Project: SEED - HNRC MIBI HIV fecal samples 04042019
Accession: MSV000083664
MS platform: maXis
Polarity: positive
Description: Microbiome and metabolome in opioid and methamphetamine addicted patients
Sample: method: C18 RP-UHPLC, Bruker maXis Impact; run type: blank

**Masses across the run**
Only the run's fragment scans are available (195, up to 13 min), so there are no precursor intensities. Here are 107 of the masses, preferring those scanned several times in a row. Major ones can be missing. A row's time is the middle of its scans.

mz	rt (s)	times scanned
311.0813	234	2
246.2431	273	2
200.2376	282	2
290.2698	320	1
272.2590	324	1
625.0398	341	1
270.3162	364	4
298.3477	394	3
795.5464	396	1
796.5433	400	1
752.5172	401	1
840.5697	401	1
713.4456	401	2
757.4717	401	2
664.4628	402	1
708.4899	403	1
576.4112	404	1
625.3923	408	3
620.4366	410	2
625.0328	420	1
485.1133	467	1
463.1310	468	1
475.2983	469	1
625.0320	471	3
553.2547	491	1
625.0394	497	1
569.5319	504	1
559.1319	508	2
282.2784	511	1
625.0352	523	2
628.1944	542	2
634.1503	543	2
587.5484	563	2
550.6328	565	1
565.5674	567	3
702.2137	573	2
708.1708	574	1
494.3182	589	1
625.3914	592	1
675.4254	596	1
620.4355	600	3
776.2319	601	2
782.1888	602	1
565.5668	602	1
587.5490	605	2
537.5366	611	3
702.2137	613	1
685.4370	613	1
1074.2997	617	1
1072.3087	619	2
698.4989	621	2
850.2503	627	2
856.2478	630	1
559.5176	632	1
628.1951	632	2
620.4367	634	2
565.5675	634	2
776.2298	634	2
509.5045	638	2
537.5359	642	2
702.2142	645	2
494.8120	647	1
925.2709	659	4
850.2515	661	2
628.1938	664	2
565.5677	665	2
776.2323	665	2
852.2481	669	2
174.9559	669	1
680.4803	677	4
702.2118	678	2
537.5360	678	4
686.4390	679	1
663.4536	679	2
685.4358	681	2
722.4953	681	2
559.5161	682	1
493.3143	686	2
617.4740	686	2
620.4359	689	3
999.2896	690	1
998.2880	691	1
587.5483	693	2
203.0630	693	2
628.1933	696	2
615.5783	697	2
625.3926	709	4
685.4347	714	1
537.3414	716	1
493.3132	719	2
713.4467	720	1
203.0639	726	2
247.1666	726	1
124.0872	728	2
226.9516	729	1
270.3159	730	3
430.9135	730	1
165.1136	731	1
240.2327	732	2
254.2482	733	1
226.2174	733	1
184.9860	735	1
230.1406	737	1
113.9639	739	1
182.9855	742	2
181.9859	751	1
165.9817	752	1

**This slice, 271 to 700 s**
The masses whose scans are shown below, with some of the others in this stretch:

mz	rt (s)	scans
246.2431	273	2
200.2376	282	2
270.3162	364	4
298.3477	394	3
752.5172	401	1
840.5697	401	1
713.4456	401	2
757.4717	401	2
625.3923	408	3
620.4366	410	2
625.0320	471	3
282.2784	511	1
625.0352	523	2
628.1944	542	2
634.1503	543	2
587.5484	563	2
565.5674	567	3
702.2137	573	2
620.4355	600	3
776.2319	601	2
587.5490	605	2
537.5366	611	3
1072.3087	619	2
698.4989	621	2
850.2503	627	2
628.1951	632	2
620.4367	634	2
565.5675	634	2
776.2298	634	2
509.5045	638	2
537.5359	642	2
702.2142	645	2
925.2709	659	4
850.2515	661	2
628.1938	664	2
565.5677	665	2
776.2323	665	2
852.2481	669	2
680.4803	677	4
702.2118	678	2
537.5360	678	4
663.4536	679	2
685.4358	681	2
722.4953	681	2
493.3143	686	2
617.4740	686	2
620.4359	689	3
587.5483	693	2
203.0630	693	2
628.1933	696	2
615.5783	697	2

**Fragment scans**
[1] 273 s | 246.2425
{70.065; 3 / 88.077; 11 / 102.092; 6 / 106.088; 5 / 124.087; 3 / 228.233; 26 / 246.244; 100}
Ion formula C14H32NO2+; adduct and structure open. Confidence 1.00.

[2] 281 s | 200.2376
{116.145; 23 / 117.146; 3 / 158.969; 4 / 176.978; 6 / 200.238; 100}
Ion formula C13H30N+; adduct and structure open. Confidence 1.00.

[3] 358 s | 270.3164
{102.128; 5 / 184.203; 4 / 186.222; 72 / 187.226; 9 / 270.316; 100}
Ion formula C18H40N+; adduct and structure open. Confidence 1.00.

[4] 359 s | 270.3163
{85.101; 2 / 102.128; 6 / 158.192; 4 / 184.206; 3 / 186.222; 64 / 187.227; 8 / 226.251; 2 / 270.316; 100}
Ion formula C18H40N+; adduct and structure open. Confidence 1.00. Likely class: Organonitrogen compounds.

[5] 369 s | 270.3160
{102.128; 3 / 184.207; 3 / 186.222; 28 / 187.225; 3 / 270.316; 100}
Ion formula C18H40N+; adduct and structure open. Confidence 1.00.

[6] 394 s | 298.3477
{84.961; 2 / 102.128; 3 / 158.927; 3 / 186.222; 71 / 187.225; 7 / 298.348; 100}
Ion formula C20H44N+; adduct and structure open. Confidence 0.97.

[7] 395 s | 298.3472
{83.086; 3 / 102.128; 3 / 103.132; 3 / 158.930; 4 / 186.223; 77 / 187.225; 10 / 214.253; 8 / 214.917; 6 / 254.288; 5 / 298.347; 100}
Ion formula C20H44N+; adduct and structure open. Confidence 0.97.

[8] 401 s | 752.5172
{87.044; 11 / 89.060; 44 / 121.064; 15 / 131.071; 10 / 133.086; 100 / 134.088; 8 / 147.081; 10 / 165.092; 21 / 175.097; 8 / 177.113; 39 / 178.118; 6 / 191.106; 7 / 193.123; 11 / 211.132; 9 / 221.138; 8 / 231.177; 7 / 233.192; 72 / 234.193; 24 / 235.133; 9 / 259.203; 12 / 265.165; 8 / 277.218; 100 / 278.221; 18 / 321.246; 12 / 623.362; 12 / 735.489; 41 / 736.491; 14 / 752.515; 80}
Neutral losses: NH3 to 735.489. [M+NH4]+ of C38H70O13; a weak lead is CC(C)(C)CC(C)(C)c1ccc(OCCOCCOCCOCCOCCOCCOCCOCCOCCOCCOCCOCCO)cc1 or something close to it. Confidence 0.52.
Possible structures for C38H70O13 [M+NH4]+ (probability): CC(C)(C)CC(C)(C)c1ccc(OCCOCCOCCOCCOCCOCCOCCOCCOCCOCCOCCOCCO)cc1: 0.47; CCCCCCCCc1ccc(OCCOCCOCCOCCOCCOCCOCCOCCOCCOCCOCCOCCO)cc1: 0.12; not listed: 0.41

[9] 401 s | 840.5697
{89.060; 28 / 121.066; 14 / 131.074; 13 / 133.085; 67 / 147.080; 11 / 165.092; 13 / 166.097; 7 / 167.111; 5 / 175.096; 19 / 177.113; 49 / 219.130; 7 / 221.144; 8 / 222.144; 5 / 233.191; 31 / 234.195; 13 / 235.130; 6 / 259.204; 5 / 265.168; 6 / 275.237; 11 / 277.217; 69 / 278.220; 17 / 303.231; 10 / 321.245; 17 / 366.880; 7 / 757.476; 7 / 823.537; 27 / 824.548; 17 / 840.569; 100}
Ion formula C42H82NO15+; adduct and structure open. Confidence 0.94.

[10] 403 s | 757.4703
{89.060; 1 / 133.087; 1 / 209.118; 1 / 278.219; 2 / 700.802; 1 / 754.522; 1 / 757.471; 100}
Comes out with scan 8, and together they fit one molecule, C38H70O13, as [M+NH4]+ there and [M+Na]+ here. The ion is then C38H70NaO13+.

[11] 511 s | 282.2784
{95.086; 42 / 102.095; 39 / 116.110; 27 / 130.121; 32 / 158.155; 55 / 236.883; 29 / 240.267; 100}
C18H36NO+; most likely C18H35NO as [M+H]+. No structure assigned. Confidence 0.95.

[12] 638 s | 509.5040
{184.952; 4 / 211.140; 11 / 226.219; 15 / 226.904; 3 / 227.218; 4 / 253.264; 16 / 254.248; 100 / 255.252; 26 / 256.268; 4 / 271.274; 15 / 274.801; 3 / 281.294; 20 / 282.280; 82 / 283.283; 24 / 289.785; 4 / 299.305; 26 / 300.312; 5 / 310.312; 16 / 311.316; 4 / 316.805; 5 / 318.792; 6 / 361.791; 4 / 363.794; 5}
C32H65N2O2+; most likely C32H64N2O2 as [M+H]+. No structure assigned. Confidence 0.94.
Possible structures for C32H64N2O2 [M+H]+ (probability): N-[2-(tetradecanoylamino)ethyl]hexadecanamide, CCCCCCCCCCCCCCCC(=O)NCCNC(=O)CCCCCCCCCCCCC: 0.50; not listed: 0.50

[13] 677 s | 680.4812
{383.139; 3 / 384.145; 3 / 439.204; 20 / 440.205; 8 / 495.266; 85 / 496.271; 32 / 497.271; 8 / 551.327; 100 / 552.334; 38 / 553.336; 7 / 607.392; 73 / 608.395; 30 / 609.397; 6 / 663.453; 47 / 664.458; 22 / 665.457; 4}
Neutral losses: NH3 to 663.453. [M+NH4]+ of C42H63O4P, probably Tris(2,4-di-tert-butylphenyl)phosphate, CC(C)(C)c1ccc(OP(=O)(Oc2ccc(C(C)(C)C)cc2C(C)(C)C)Oc2ccc(C(C)(C)C)cc2C(C)(C)C)c(C(C)(C)C)c1. Confidence 0.80. Likely class: Organic phosphoric acids and derivatives.
Possible structures for C42H63O4P [M+NH4]+ (probability): Tris(2,4-di-tert-butylphenyl)phosphate, CC(C)(C)c1ccc(OP(=O)(Oc2ccc(C(C)(C)C)cc2C(C)(C)C)Oc2ccc(C(C)(C)C)cc2C(C)(C)C)c(C(C)(C)C)c1: 0.80; not listed: 0.20

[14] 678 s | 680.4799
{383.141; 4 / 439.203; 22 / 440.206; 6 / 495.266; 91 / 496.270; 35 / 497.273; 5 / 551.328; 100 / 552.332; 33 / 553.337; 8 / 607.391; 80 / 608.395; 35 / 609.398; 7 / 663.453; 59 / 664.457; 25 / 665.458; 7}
Neutral losses: NH3 to 663.453. [M+NH4]+ of C42H63O4P, probably Tris(2,4-di-tert-butylphenyl)phosphate, CC(C)(C)c1ccc(OP(=O)(Oc2ccc(C(C)(C)C)cc2C(C)(C)C)Oc2ccc(C(C)(C)C)cc2C(C)(C)C)c(C(C)(C)C)c1. Confidence 0.80. Likely class: Organic phosphoric acids and derivatives.
Possible structures for C42H63O4P [M+NH4]+ (probability): Tris(2,4-di-tert-butylphenyl)phosphate, CC(C)(C)c1ccc(OP(=O)(Oc2ccc(C(C)(C)C)cc2C(C)(C)C)Oc2ccc(C(C)(C)C)cc2C(C)(C)C)c(C(C)(C)C)c1: 0.80; not listed: 0.20

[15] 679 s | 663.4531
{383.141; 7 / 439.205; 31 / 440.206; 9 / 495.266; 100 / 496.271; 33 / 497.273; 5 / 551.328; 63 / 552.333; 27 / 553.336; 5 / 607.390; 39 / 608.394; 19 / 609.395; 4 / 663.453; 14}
Appears at about the same time as scan 13, and the two masses fit one molecule, C42H63O4P, as [M+NH4]+ there and [M+H]+ here. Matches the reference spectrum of Tris(2,4-di-tert-butylphenyl)phosphate. Formula C42H63O4P, ion [M+H]+, structure CC(C)(C)c1cc(C(C)(C)C)ccc1OP(=O)(Oc1ccc(C(C)(C)C)cc1C(C)(C)C)Oc1ccc(C(C)(C)C)cc1C(C)(C)C.

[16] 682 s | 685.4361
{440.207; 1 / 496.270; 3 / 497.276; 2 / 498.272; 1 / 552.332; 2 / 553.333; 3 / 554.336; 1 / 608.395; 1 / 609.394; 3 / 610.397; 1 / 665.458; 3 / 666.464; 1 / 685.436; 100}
Elutes with scan 13, and together they fit one molecule, C42H63O4P, as [M+NH4]+ there and [M+Na]+ here. So this ion is probably C42H63NaO4P+.

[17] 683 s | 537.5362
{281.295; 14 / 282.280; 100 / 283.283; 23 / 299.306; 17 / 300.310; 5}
[M+H]+ of C34H68N2O2; a weak lead is N-[2-(hexadecanoylamino)ethyl]hexadecanamide, CCCCCCCCCCCCCCCC(=O)NCCNC(=O)CCCCCCCCCCCCCCC or something close to it. Confidence 0.68.

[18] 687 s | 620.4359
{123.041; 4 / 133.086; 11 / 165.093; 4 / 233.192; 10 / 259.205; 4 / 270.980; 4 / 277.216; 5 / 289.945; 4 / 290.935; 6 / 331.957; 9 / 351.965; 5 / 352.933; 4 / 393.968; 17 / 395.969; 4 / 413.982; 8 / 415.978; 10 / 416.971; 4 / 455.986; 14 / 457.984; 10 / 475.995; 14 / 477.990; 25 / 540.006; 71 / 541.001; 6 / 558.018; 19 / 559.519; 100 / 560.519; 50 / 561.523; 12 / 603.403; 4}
Ion formula C32H62NO10+; adduct and structure open. This scan alone may not settle the call. Much of the strong signal is not assigned to this ion.

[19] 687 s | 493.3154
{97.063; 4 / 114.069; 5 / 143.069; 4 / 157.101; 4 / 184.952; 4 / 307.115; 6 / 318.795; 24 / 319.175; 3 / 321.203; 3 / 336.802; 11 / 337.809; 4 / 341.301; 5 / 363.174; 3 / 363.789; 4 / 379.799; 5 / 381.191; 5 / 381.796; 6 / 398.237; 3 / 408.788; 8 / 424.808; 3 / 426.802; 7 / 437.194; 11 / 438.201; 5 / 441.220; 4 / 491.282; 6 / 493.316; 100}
Ion formula C26H46NaO7+; adduct and structure open. Another ion of the same compound would help confirm this.

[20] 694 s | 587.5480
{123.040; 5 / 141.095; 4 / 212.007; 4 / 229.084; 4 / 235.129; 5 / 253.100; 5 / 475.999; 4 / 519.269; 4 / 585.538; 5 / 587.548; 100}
Ion formula probably C36H72N2NaO2+. Another ion of the same compound would help confirm this.

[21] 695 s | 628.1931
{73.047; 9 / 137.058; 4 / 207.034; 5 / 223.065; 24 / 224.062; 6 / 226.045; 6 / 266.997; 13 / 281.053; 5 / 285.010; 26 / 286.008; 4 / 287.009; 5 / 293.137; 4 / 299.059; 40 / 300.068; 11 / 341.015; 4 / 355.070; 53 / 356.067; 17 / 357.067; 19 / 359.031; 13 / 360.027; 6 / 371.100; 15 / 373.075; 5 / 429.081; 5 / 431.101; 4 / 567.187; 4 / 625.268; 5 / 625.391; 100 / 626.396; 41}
Reads as siloxane background ion. Confidence 0.95.

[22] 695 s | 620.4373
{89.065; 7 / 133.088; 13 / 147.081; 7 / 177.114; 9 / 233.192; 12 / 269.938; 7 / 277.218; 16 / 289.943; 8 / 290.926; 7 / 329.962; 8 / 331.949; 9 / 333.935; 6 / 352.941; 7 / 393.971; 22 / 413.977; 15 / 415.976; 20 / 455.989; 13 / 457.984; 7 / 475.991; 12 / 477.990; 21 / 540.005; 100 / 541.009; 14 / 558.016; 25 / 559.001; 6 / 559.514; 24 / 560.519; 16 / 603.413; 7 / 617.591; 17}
Ion formula C32H62NO10+; adduct and structure open. This scan alone may not settle the call. Much of the strong signal is not assigned to this ion.

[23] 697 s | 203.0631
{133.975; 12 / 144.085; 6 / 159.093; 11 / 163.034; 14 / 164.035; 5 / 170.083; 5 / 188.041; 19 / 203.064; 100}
Ion formula probably C11H11N2S+. This spectrum alone may not be enough to confirm it.

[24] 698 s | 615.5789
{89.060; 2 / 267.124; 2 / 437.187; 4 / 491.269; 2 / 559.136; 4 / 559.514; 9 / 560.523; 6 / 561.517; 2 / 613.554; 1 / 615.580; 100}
Reads as inorganic or metal-containing ion. This scan alone may not settle the call. Confidence 0.78.

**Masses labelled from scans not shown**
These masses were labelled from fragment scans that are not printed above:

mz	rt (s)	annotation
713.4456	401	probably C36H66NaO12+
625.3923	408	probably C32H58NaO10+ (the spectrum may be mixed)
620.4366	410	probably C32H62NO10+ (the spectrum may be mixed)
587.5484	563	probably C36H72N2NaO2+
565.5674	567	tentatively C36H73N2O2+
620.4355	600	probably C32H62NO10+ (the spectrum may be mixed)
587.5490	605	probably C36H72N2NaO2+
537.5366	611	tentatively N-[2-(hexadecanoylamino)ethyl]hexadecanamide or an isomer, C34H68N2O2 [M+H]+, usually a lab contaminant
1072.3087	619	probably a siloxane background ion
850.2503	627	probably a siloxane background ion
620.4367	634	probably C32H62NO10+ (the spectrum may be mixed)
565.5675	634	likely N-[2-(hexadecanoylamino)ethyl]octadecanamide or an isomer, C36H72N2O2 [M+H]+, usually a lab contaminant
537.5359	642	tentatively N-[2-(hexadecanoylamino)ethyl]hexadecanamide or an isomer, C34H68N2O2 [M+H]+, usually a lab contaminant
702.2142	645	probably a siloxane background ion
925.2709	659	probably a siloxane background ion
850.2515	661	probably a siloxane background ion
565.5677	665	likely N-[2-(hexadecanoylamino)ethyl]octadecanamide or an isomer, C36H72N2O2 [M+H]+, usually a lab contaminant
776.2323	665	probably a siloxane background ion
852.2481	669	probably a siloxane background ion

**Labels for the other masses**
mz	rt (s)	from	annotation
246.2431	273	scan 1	C14H32NO2+
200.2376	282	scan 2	C13H30N+
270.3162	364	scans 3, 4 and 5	C18H40N+
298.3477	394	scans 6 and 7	C20H44N+
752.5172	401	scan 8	tentatively CC(C)(C)CC(C)(C)c1ccc(OCCOCCOCCOCCOCCOCCOCCOCCOCCOCCOCCOCCO)cc1 or an isomer, C38H70O13 [M+NH4]+, usually a lab contaminant
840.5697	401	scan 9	C42H82NO15+
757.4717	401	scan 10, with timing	probably [M+Na]+ of the molecule that gives 752.5172 (C38H70O13), usually a lab contaminant
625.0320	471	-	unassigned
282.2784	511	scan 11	probably C18H35NO [M+H]+
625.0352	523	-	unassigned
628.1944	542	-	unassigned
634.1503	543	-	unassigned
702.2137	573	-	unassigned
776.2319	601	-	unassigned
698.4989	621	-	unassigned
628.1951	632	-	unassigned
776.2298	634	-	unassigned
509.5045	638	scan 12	probably C32H64N2O2 [M+H]+
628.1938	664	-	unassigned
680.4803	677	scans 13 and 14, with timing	probably [M+NH4]+ of the molecule that gives 663.4536 (putatively Tris(2,4-di-tert-butylphenyl)phosphate), usually a lab contaminant
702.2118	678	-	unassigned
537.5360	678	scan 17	tentatively N-[2-(hexadecanoylamino)ethyl]hexadecanamide or an isomer, C34H68N2O2 [M+H]+, usually a lab contaminant
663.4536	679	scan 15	putatively Tris(2,4-di-tert-butylphenyl)phosphate, C42H63O4P [M+H]+, usually a lab contaminant
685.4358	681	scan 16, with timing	probably [M+Na]+ of the molecule that gives 663.4536 (putatively Tris(2,4-di-tert-butylphenyl)phosphate), usually a lab contaminant
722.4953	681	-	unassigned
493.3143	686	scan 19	probably C26H46NaO7+
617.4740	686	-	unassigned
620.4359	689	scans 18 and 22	probably C32H62NO10+ (the spectrum may be mixed)
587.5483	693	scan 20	tentatively C36H72N2NaO2+
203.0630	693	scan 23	tentatively C11H11N2S+
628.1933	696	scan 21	probably a siloxane background ion
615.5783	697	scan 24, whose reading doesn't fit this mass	unassigned

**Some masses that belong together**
- At 401 s, 2 masses probably come from one molecule, tentatively CC(C)(C)CC(C)(C)c1ccc(OCCOCCOCCOCCOCCOCCOCCOCCOCCOCCOCCOCCO)cc1 or an isomer (C38H70O13), usually a lab contaminant: 752.5172 [M+NH4]+ and 757.4717 [M+Na]+.
- At 679 s, 3 masses probably come from one molecule, putatively Tris(2,4-di-tert-butylphenyl)phosphate (C42H63O4P), usually a lab contaminant: 663.4536 [M+H]+, 685.4358 [M+Na]+ and 680.4803 [M+NH4]+.